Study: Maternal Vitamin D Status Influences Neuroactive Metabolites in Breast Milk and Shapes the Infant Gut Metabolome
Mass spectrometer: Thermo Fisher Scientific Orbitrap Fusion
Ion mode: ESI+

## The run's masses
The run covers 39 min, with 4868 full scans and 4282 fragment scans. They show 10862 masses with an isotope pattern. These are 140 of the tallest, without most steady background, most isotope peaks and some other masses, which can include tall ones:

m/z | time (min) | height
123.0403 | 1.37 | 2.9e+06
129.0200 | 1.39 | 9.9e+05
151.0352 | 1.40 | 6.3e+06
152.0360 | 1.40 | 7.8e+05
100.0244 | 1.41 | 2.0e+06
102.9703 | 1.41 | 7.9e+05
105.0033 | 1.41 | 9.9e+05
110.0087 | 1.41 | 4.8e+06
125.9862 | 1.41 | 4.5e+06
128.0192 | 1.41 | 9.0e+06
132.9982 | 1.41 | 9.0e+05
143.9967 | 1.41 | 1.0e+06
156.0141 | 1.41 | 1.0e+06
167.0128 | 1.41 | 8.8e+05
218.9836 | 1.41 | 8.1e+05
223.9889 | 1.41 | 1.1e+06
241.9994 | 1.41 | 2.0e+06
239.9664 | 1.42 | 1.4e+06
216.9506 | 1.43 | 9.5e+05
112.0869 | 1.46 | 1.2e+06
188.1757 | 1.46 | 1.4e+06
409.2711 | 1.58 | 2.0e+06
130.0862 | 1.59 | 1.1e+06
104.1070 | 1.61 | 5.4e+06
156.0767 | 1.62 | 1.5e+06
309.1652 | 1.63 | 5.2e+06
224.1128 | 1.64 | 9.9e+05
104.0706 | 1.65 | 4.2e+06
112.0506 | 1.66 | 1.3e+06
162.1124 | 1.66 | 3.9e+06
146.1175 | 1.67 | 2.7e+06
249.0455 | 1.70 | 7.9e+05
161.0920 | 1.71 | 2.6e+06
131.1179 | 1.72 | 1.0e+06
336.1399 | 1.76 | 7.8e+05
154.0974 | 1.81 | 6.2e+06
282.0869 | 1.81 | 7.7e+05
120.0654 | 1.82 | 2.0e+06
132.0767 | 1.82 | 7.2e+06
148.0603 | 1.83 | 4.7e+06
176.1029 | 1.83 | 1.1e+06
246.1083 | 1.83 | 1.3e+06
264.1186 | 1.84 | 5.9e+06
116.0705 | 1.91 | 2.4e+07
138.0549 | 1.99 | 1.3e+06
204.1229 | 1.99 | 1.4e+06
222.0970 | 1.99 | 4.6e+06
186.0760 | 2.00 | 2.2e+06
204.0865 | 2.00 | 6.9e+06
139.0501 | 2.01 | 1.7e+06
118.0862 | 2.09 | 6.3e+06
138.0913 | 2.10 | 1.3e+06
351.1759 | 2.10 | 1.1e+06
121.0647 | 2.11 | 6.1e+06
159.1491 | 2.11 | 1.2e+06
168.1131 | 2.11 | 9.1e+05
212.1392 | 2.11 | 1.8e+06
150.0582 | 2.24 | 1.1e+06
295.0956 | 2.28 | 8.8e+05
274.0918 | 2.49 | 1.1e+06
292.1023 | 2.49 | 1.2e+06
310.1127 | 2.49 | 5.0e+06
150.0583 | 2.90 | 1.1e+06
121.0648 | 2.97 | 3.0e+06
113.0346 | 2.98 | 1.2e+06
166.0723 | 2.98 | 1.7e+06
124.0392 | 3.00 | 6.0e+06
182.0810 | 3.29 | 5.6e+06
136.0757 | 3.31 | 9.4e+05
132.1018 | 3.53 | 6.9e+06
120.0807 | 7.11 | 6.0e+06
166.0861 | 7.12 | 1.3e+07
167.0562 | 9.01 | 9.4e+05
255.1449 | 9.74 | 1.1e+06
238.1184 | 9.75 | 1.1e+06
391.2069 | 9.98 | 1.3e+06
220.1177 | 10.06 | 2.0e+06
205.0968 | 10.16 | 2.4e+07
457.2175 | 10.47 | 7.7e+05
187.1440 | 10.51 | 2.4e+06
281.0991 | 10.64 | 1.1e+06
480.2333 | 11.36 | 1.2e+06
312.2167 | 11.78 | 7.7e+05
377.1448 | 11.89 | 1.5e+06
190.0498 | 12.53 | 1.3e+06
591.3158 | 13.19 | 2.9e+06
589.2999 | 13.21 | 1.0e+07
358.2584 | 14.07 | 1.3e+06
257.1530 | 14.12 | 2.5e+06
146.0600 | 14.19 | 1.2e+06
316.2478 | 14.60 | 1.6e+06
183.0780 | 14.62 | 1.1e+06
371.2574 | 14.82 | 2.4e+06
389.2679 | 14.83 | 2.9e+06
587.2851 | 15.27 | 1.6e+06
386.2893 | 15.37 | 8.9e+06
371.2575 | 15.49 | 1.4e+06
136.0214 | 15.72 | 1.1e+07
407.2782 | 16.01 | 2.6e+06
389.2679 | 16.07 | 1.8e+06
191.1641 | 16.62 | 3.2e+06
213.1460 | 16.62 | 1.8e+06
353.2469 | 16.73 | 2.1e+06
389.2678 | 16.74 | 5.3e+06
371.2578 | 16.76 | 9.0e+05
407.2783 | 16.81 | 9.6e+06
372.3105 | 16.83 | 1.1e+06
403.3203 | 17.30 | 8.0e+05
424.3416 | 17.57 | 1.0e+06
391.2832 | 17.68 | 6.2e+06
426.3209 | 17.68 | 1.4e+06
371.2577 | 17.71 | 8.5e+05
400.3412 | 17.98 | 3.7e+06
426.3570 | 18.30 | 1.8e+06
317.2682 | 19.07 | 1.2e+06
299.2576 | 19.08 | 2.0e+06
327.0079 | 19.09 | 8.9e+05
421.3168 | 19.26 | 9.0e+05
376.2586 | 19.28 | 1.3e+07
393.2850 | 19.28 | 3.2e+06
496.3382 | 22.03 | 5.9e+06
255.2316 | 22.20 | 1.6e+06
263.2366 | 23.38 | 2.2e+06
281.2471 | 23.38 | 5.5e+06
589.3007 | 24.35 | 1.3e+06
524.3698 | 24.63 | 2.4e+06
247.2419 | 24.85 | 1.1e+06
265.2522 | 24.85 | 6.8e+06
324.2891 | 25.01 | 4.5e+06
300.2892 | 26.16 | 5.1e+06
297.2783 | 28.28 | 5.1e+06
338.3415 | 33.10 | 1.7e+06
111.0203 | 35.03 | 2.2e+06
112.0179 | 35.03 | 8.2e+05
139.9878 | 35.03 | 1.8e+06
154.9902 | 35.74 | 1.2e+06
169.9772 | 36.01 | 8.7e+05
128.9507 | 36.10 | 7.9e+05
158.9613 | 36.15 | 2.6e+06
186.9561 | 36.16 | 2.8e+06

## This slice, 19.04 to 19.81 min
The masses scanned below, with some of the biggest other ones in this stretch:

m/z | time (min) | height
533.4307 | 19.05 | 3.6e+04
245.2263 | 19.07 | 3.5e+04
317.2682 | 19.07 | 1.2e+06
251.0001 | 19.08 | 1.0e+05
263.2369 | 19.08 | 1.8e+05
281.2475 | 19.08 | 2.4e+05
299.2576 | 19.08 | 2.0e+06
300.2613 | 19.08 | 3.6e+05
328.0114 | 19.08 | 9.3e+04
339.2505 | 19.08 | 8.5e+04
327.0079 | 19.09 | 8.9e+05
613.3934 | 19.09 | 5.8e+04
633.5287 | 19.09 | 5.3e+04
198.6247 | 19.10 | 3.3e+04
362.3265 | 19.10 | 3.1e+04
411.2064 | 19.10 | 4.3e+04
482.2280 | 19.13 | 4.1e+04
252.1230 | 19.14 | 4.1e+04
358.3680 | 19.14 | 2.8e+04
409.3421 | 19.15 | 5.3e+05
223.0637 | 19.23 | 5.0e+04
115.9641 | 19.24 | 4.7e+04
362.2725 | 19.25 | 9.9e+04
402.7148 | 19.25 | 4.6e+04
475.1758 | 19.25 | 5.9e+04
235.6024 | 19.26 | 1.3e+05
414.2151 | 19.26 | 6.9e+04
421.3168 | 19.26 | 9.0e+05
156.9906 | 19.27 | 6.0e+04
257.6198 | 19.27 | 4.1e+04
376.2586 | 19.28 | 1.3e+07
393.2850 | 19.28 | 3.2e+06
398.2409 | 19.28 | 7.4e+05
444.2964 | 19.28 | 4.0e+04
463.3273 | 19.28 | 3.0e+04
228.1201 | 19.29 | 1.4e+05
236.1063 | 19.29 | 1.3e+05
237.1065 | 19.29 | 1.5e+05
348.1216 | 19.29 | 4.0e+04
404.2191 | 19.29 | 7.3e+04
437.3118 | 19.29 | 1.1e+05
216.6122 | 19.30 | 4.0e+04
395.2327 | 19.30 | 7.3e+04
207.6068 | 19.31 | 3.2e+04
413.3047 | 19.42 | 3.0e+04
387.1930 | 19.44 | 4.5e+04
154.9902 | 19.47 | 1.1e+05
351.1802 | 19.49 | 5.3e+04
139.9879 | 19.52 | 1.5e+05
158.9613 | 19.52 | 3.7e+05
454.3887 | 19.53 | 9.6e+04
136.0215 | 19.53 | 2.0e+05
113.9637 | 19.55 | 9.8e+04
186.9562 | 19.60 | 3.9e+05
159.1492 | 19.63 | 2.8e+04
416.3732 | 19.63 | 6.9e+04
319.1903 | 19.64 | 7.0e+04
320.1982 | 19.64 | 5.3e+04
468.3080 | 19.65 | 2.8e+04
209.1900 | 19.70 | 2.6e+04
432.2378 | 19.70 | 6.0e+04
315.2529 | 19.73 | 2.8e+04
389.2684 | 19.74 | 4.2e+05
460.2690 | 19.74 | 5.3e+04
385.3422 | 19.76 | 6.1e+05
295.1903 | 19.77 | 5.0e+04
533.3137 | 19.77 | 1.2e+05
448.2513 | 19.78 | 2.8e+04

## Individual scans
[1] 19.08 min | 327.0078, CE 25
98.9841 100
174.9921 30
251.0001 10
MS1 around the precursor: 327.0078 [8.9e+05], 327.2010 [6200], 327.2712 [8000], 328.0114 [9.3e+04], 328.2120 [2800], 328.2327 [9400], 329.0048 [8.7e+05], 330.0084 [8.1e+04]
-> Ion formula probably C9H19Cl3O4P+.
Possible structures for C9H18Cl3O4P [M+H]+ (probability): Tris(2-chloropropyl) phosphate, CC(Cl)COP(=O)(OCC(C)Cl)OCC(C)Cl (19%) | Tris(1-chloro-2-propyl)phosphate, CC(CCl)OP(=O)(OC(C)CCl)OC(C)CCl (17%) | bis(1-chloropropan-2-yl) 2-chloropropyl phosphate, CC(Cl)COP(=O)(OC(C)CCl)OC(C)CCl (6%) | 1-chloropropan-2-yl bis(2-chloropropyl) phosphate, CC(Cl)COP(=O)(OCC(C)Cl)OC(C)CCl (4%) | Tris(3-chloropropyl) phosphate, O=P(OCCCCl)(OCCCCl)OCCCCl (4%) | not listed (50%)

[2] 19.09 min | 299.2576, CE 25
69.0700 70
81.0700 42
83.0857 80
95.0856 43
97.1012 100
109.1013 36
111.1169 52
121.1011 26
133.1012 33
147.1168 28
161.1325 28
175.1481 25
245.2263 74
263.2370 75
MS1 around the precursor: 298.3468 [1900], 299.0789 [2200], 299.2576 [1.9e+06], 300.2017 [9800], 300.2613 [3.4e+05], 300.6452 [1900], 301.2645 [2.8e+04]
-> Composition C18H35O3+; not identified further.
Assigned peaks: 69.0700 C5H9+ | 81.0700 C6H9+ | 83.0857 C6H11+ | 95.0856 C7H11+ | 97.1012 C7H13+ | 109.1013 C8H13+ (C10H22O3 lost) | 111.1169 C8H15+ (C10H20O3 lost) | 121.1011 C9H13+ | 133.1012 C10H13+ | 147.1168 C11H15+ | 161.1325 C12H17+ | 245.2263 C18H29+ (3 H2O lost) | 263.2370 C18H31O+ (2 H2O lost)

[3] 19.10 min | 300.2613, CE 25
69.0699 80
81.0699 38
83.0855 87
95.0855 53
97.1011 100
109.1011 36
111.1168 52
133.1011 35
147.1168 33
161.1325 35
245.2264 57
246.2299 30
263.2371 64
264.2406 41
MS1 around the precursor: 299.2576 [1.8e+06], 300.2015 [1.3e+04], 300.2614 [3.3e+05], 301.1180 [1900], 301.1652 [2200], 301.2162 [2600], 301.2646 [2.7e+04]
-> Composition C18H35O3+; not identified further. The selected precursor is its M+1 isotope peak.

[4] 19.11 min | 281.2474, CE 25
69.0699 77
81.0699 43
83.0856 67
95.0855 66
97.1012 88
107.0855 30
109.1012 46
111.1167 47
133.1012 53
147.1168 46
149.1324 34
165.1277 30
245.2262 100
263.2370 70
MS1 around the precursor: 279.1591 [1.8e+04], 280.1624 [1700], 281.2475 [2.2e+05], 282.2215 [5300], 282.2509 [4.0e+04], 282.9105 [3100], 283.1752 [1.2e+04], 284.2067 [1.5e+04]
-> Elutes with scan 2, and the two masses fit one molecule, C18H34O3, as [M+H]+ there and [M+H-H2O]+ here. So this ion is probably C18H33O2+.
Assigned peaks: 69.0699 C5H9+ | 81.0699 C6H9+ | 83.0856 C6H11+ (C12H22O2 lost) | 95.0855 C7H11+ (C11H22O2 lost) | 97.1012 C7H13+ (C11H20O2 lost) | 107.0855 C8H11+ (C10H22O2 lost) | 109.1012 C8H13+ (C10H20O2 lost) | 111.1167 C8H15+ (C10H18O2 lost) | 133.1012 C10H13+ | 147.1168 C11H15+ | 149.1324 C11H17+ (C7H16O2 lost) | 165.1277 C11H17O+ (C7H16O lost) | 245.2262 C18H29+ (2 H2O lost) | 263.2370 C18H31O+ (H2O lost)

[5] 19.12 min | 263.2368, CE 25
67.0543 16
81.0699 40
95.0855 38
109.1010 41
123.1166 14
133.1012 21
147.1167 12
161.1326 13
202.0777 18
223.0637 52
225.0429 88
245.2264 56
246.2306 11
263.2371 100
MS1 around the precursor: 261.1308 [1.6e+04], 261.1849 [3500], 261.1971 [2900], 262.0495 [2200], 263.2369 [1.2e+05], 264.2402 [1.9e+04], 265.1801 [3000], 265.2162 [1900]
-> Elutes with scan 2, and together they fit one molecule, C18H34O3, as [M+H]+ there and [M+H-2H2O]+ here. That would make the ion C18H31O+.
Assigned peaks: 67.0543 C5H7+ (C13H24O lost) | 81.0699 C6H9+ (C12H22O lost) | 95.0855 C7H11+ (C11H20O lost) | 109.1010 C8H13+ (C10H18O lost) | 123.1166 C9H15+ (C9H16O lost) | 133.1012 C10H13+ (C8H18O lost) | 147.1167 C11H15+ (C7H16O lost) | 161.1326 C12H17+ (C6H14O lost) | 245.2264 C18H29+ (H2O lost) | 263.2371 precursor

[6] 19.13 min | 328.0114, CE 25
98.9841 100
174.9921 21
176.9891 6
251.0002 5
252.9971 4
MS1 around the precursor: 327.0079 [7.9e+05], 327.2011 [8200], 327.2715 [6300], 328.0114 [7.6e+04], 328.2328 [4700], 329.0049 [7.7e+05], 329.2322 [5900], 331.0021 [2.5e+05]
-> Ion formula probably C9H19Cl3O4P+. The selected precursor is its M+1 isotope peak.

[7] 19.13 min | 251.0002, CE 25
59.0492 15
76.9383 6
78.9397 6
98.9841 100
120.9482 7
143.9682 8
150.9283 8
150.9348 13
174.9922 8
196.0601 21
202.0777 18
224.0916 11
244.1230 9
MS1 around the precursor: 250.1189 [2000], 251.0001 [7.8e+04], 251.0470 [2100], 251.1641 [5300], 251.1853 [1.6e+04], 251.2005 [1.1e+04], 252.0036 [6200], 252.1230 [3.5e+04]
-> Elutes with scan 1, whose fragments include this mass, so it may be a piece formed before the scan. Without that clue: Likely formula C6H13Cl2O4P ([M+H]+, ion C6H14Cl2O4P+).
Possible structures for C6H13Cl2O4P [M+H]+ (probability): Bis-(1-chloro-2-propyl) phosphate, CC(CCl)OP(=O)(O)OC(C)CCl (45%) | not listed (55%)
Assigned peaks: 59.0492 C3H7O+ (C3H7Cl2O3P lost)

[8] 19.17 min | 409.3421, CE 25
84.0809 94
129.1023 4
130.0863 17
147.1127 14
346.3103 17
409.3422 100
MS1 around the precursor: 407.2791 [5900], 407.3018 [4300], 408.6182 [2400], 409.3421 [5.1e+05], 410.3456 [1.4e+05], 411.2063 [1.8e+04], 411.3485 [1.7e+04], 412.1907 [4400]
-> Likely formula C24H44N2O3 ([M+H]+, ion C24H45N2O3+).
Assigned peaks: 84.0809 C5H10N+ | 129.1023 C6H13N2O+ | 130.0863 C6H12NO2+ | 147.1127 C6H15N2O2+ | 346.3103 C23H40NO+ (CH5NO2 lost) | 409.3422 precursor

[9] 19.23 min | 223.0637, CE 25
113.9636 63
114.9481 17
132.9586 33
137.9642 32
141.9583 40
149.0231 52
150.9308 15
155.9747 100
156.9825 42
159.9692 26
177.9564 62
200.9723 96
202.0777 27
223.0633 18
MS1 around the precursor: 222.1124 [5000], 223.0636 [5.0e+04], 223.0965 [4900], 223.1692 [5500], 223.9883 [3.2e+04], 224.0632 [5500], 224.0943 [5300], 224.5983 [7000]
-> Likely inorganic or metal-containing ion.

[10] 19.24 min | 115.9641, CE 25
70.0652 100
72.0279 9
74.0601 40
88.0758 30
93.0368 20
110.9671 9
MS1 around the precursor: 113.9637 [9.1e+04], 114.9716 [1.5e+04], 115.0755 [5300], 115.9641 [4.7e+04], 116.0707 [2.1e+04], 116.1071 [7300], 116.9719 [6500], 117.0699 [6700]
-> No formula scored well. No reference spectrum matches.

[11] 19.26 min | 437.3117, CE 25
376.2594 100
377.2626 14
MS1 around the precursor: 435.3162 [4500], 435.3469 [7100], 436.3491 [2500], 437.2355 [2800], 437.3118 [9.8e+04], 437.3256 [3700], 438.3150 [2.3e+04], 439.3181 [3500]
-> Candidate ion formulas, none certain: C23H41N4O4+, score 0.38. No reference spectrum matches.

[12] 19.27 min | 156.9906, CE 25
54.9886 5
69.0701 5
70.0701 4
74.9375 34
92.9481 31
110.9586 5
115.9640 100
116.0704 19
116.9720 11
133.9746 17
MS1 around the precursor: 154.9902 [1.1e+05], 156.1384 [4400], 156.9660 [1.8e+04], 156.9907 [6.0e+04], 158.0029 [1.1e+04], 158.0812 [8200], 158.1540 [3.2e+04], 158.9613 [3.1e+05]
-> Likely inorganic or metal-containing ion.

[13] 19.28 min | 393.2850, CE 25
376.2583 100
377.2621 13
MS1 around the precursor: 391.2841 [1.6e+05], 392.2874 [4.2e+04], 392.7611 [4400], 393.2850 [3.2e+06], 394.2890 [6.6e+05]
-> Likely formula C21H33N3O3 ([M+NH4]+, ion C21H37N4O3+).
Possible structures for C21H33N3O3 [M+NH4]+ (probability): CC(C)(C)C(=O)Nc1cc(NC(=O)C(C)(C)C)cc(NC(=O)C(C)(C)C)c1 (55%) | N-[3,5-bis(2-methylbutanoylamino)phenyl]-2-methylbutanamide, CCC(C)C(=O)Nc1cc(NC(=O)C(C)CC)cc(NC(=O)C(C)CC)c1 (5%) | not listed (40%)
Assigned peaks: 376.2583 C21H34N3O3+ (NH3 lost)

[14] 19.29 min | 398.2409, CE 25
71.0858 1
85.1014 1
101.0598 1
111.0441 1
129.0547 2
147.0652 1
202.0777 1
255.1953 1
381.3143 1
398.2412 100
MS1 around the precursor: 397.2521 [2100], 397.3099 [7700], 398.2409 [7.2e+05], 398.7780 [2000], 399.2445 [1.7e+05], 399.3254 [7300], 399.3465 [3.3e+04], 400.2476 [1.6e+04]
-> Appears at about the same time as scan 13, and together they fit one molecule, C21H33N3O3, as [M+NH4]+ there and [M+Na]+ here. [M+Na]+ of C21H33N3O3, probably CC(C)(C)C(=O)Nc1cc(NC(=O)C(C)(C)C)cc(NC(=O)C(C)(C)C)c1. Another ion of the same compound would help confirm this.
Assigned peaks: 71.0858 C5H11+ | 85.1014 C6H13+ | 101.0598 C5H9O2+ | 111.0441 C6H7O2+ | 129.0547 C6H9O3+ | 255.1953 C15H27O3+ (C6H6N3Na lost) | 398.2412 precursor

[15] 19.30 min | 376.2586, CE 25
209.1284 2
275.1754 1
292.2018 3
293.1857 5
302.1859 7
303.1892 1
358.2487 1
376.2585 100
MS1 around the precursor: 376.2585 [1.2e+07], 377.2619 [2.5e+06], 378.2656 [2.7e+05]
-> Elutes with scan 14, and together they fit one molecule, C21H33N3O3, as [M+Na]+ there and [M+H]+ here. That would make the ion C21H34N3O3+.
Assigned peaks: 209.1284 C11H17N2O2+ (C10H17NO lost) | 275.1754 C16H23N2O2+ (C5H11NO lost) | 292.2018 C16H26N3O2+ (C5H8O lost) | 293.1857 C16H25N2O3+ (C5H9N lost) | 302.1859 C17H24N3O2+ (C4H10O lost) | 358.2487 C21H32N3O2+ (H2O lost) | 376.2585 precursor

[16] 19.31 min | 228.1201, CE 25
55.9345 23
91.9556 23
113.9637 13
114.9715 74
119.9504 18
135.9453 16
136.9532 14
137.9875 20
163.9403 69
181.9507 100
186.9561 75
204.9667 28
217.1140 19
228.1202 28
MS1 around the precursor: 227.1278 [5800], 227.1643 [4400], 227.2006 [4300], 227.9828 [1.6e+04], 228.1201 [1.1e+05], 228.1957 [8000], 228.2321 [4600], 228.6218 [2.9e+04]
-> Likely inorganic or metal-containing ion.

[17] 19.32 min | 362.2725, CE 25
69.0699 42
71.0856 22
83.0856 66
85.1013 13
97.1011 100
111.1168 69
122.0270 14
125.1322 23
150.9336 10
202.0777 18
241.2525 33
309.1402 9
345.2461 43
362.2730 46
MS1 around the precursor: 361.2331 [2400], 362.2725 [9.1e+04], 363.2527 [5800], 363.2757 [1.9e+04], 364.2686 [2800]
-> Likely formula C19H39NO3S ([M+H]+, ion C19H40NO3S+).
Possible structures for C19H39NO3S [M+H]+ (probability): 2-amino-3-(16-hydroxyhexadecylsulfanyl)propanoic acid, NC(CSCCCCCCCCCCCCCCCCO)C(=O)O (27%) | not listed (73%)
Assigned peaks: 69.0699 C5H9+ | 71.0856 C5H11+ | 83.0856 C6H11+ | 85.1013 C6H13+ | 97.1011 C7H13+ | 111.1168 C8H15+ | 122.0270 C3H8NO2S+ | 125.1322 C9H17+ | 241.2525 C16H33O+ (C3H7NO2S lost) | 345.2461 C19H37O3S+ (NH3 lost) | 362.2730 precursor

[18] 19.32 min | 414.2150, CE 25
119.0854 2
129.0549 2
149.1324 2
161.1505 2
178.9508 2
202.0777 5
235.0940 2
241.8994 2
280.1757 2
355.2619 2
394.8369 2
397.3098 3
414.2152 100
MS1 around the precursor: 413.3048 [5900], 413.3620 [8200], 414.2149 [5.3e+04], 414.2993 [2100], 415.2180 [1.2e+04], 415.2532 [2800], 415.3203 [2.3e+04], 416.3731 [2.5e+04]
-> Appears at about the same time as scan 14, and the two masses fit one molecule, C21H33N3O3, as [M+Na]+ there and [M+K]+ here. The ion is then C21H33KN3O3+.

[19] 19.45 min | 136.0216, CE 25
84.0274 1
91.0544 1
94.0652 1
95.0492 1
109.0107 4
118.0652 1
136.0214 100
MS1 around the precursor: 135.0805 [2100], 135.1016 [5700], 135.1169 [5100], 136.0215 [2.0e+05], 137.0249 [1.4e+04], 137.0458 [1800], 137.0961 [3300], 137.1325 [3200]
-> Composition C7H6NS+; not identified further.

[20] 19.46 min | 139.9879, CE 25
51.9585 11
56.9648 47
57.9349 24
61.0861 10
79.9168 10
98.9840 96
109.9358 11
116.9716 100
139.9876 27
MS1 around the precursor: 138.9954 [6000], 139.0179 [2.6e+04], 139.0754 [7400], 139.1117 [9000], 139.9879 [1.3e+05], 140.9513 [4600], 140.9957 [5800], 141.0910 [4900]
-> Likely inorganic or metal-containing ion.

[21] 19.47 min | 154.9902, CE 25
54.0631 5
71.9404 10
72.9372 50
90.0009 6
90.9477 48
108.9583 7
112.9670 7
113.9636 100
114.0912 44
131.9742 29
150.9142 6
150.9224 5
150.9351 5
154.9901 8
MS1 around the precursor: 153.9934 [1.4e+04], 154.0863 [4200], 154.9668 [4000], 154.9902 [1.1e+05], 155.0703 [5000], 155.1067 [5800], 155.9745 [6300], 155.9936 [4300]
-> Likely inorganic or metal-containing ion.

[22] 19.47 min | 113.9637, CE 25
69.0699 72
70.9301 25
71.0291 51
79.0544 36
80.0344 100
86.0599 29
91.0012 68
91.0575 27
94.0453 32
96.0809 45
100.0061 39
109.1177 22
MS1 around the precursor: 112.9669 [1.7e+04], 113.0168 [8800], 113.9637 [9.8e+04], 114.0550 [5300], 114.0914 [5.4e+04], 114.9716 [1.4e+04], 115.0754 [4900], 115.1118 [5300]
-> No formula scored well. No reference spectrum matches.

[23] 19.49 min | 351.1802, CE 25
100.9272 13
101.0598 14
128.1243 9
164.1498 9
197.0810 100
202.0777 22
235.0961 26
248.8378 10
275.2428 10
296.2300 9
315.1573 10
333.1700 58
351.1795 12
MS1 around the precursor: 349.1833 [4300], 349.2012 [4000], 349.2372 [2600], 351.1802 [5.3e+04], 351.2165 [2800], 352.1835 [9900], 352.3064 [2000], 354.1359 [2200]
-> Composition C19H27O6+; not identified further.
Assigned peaks: 101.0598 C5H9O2+ | 197.0810 C10H13O4+ (C9H14O2 lost) | 235.0961 C13H15O4+ (C6H12O2 lost) | 333.1700 C19H25O5+ (H2O lost) | 351.1795 precursor

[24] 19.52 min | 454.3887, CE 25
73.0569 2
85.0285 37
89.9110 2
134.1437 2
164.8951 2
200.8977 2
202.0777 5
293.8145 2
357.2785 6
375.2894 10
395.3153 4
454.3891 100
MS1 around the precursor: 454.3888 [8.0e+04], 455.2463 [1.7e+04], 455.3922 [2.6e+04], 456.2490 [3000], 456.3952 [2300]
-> Ion formula probably C27H52NO4+.
Assigned peaks: 85.0285 C4H5O2+ | 395.3153 C24H43O4+ (C3H9N lost) | 454.3891 precursor

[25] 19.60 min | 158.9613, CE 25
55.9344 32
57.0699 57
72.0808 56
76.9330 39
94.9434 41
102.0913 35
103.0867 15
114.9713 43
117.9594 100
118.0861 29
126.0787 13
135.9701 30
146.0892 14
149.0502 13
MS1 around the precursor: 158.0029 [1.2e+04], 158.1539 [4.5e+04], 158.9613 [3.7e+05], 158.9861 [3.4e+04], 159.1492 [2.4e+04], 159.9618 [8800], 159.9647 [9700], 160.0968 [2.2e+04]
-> Likely salt cluster ion.

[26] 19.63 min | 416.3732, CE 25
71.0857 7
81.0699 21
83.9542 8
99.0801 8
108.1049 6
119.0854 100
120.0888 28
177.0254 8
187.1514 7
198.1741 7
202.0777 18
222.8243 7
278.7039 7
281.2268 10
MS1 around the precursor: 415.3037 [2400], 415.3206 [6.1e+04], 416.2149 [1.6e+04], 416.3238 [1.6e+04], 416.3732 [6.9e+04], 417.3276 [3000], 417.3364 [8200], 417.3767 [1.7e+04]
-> Ion formula probably C24H50NO4+. A better scan would help confirm this.
Possible structures for C24H46O4 [M+NH4]+ (probability): Dilauroyl peroxide, CCCCCCCCCCCC(=O)OOC(=O)CCCCCCCCCCC (20%) | 4-icosoxy-4-oxobutanoic acid, CCCCCCCCCCCCCCCCCCCCOC(=O)CCC(=O)O (9%) | not listed (71%)
Assigned peaks: 71.0857 C5H11+ | 81.0699 C6H9+ | 99.0801 C6H11O+ | 119.0854 C9H11+

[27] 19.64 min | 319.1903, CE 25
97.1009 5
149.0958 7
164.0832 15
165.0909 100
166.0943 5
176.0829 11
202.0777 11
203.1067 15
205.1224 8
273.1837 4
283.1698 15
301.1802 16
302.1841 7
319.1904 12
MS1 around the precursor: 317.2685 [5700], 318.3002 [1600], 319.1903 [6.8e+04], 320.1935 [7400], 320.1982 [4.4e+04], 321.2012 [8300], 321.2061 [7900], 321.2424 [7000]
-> Composition C19H27O4+; not identified further.
Assigned peaks: 97.1009 C7H13+ | 149.0958 C10H13O+ (C9H14O3 lost) | 164.0832 C10H12O2+• | 165.0909 C10H13O2+ (C9H14O2 lost) | 176.0829 C11H12O2+• | 203.1067 C13H15O2+ (C6H12O2 lost) | 205.1224 C13H17O2+ (C6H10O2 lost) | 283.1698 C19H23O2+ (2 H2O lost) | 301.1802 C19H25O3+ (H2O lost) | 319.1904 precursor

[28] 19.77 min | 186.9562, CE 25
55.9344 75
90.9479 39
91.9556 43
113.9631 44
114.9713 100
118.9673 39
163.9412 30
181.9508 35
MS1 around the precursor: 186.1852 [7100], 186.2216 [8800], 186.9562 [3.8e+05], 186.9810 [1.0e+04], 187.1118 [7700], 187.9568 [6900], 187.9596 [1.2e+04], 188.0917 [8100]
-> Likely inorganic or metal-containing ion.

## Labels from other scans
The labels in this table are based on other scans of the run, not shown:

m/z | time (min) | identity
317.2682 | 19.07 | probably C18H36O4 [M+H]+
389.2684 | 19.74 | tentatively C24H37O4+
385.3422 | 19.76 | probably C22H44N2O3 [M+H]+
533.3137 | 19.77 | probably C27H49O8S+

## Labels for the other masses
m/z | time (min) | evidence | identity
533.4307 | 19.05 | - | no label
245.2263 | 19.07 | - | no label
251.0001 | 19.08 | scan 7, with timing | C6H14Cl2O4P+, probably an in-source fragment of the molecule that gives 327.0079 (tentatively C9H19Cl3O4P+)
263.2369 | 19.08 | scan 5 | C18H31O+
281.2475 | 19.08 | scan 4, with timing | probably [M+H-2H2O]+ of the molecule that gives 317.2682 (C18H36O4)
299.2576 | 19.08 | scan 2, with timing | probably [M+H-H2O]+ of the molecule that gives 317.2682 (C18H36O4)
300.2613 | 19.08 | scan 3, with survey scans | probably an isotope peak of 299.2576
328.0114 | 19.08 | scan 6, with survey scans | probably an isotope peak of 327.0079
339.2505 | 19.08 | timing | probably [M+Na]+ of the molecule that gives 317.2682 (C18H36O4)
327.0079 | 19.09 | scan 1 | tentatively C9H19Cl3O4P+
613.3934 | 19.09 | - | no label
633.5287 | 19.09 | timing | probably [2M+H]+ of the molecule that gives 317.2682 (C18H36O4)
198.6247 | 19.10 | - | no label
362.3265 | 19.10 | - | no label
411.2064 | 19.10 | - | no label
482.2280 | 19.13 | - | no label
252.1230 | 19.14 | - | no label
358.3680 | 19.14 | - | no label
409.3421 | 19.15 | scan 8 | probably C24H44N2O3 [M+H]+
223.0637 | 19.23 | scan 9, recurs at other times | probably an inorganic or metal-containing ion (perhaps background, or a peak's tail)
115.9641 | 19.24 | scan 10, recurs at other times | no label (perhaps background, or a peak's tail)
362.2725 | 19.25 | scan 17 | probably C19H39NO3S [M+H]+
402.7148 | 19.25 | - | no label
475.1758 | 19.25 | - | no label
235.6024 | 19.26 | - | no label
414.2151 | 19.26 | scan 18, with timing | probably [M+K]+ of the molecule that gives 398.2409 (C21H33N3O3), usually a lab contaminant
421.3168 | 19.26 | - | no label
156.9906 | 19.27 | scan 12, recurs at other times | probably an inorganic or metal-containing ion (perhaps background, or a peak's tail)
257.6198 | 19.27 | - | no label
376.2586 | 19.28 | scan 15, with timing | probably [M+H]+ of the molecule that gives 398.2409 (C21H33N3O3), usually a lab contaminant
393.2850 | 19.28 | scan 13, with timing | probably [M+NH4]+ of the molecule that gives 398.2409 (C21H33N3O3), usually a lab contaminant
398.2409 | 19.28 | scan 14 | likely CC(C)(C)C(=O)Nc1cc(NC(=O)C(C)(C)C)cc(NC(=O)C(C)(C)C)c1, C21H33N3O3 [M+Na]+, usually a lab contaminant
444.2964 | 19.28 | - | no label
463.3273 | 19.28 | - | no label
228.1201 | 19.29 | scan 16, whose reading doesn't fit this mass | no label
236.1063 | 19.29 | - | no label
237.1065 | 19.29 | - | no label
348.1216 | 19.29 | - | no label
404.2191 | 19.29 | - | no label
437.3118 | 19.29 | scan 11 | no label
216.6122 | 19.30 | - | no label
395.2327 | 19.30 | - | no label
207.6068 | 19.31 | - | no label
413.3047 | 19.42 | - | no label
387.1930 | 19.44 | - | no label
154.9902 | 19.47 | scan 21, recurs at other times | probably an inorganic or metal-containing ion (perhaps background, or a peak's tail)
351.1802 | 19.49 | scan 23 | C19H27O6+
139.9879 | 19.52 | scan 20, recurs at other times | probably an inorganic or metal-containing ion (perhaps background, or a peak's tail)
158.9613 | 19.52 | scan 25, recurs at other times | probably a salt cluster ion (perhaps background, or a peak's tail)
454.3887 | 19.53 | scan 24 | tentatively C27H52NO4+
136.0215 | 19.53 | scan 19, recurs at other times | probably C7H6NS+ (perhaps background, or a peak's tail)
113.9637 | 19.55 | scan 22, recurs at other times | no label (perhaps background, or a peak's tail)
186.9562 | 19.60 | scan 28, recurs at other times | probably an inorganic or metal-containing ion (perhaps background, or a peak's tail)
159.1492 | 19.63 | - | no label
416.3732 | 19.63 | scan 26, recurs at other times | tentatively C24H50NO4+ (perhaps background, or a peak's tail)
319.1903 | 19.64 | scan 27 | C19H27O4+
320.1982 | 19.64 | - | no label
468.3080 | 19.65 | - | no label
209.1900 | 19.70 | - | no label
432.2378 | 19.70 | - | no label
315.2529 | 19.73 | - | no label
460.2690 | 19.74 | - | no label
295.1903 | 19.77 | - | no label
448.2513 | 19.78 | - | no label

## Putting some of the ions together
- At 19.07 min, 5 masses probably come from one molecule, C18H36O4: 317.2682 [M+H]+, 339.2505 [M+Na]+, 299.2576 [M+H-H2O]+, 281.2475 [M+H-2H2O]+ and 633.5287 [2M+H]+.
- At 19.28 min, 4 masses probably come from one molecule, likely CC(C)(C)C(=O)Nc1cc(NC(=O)C(C)(C)C)cc(NC(=O)C(C)(C)C)c1 (C21H33N3O3), usually a lab contaminant: 398.2409 [M+Na]+, 376.2586 [M+H]+, 393.2850 [M+NH4]+ and 414.2151 [M+K]+.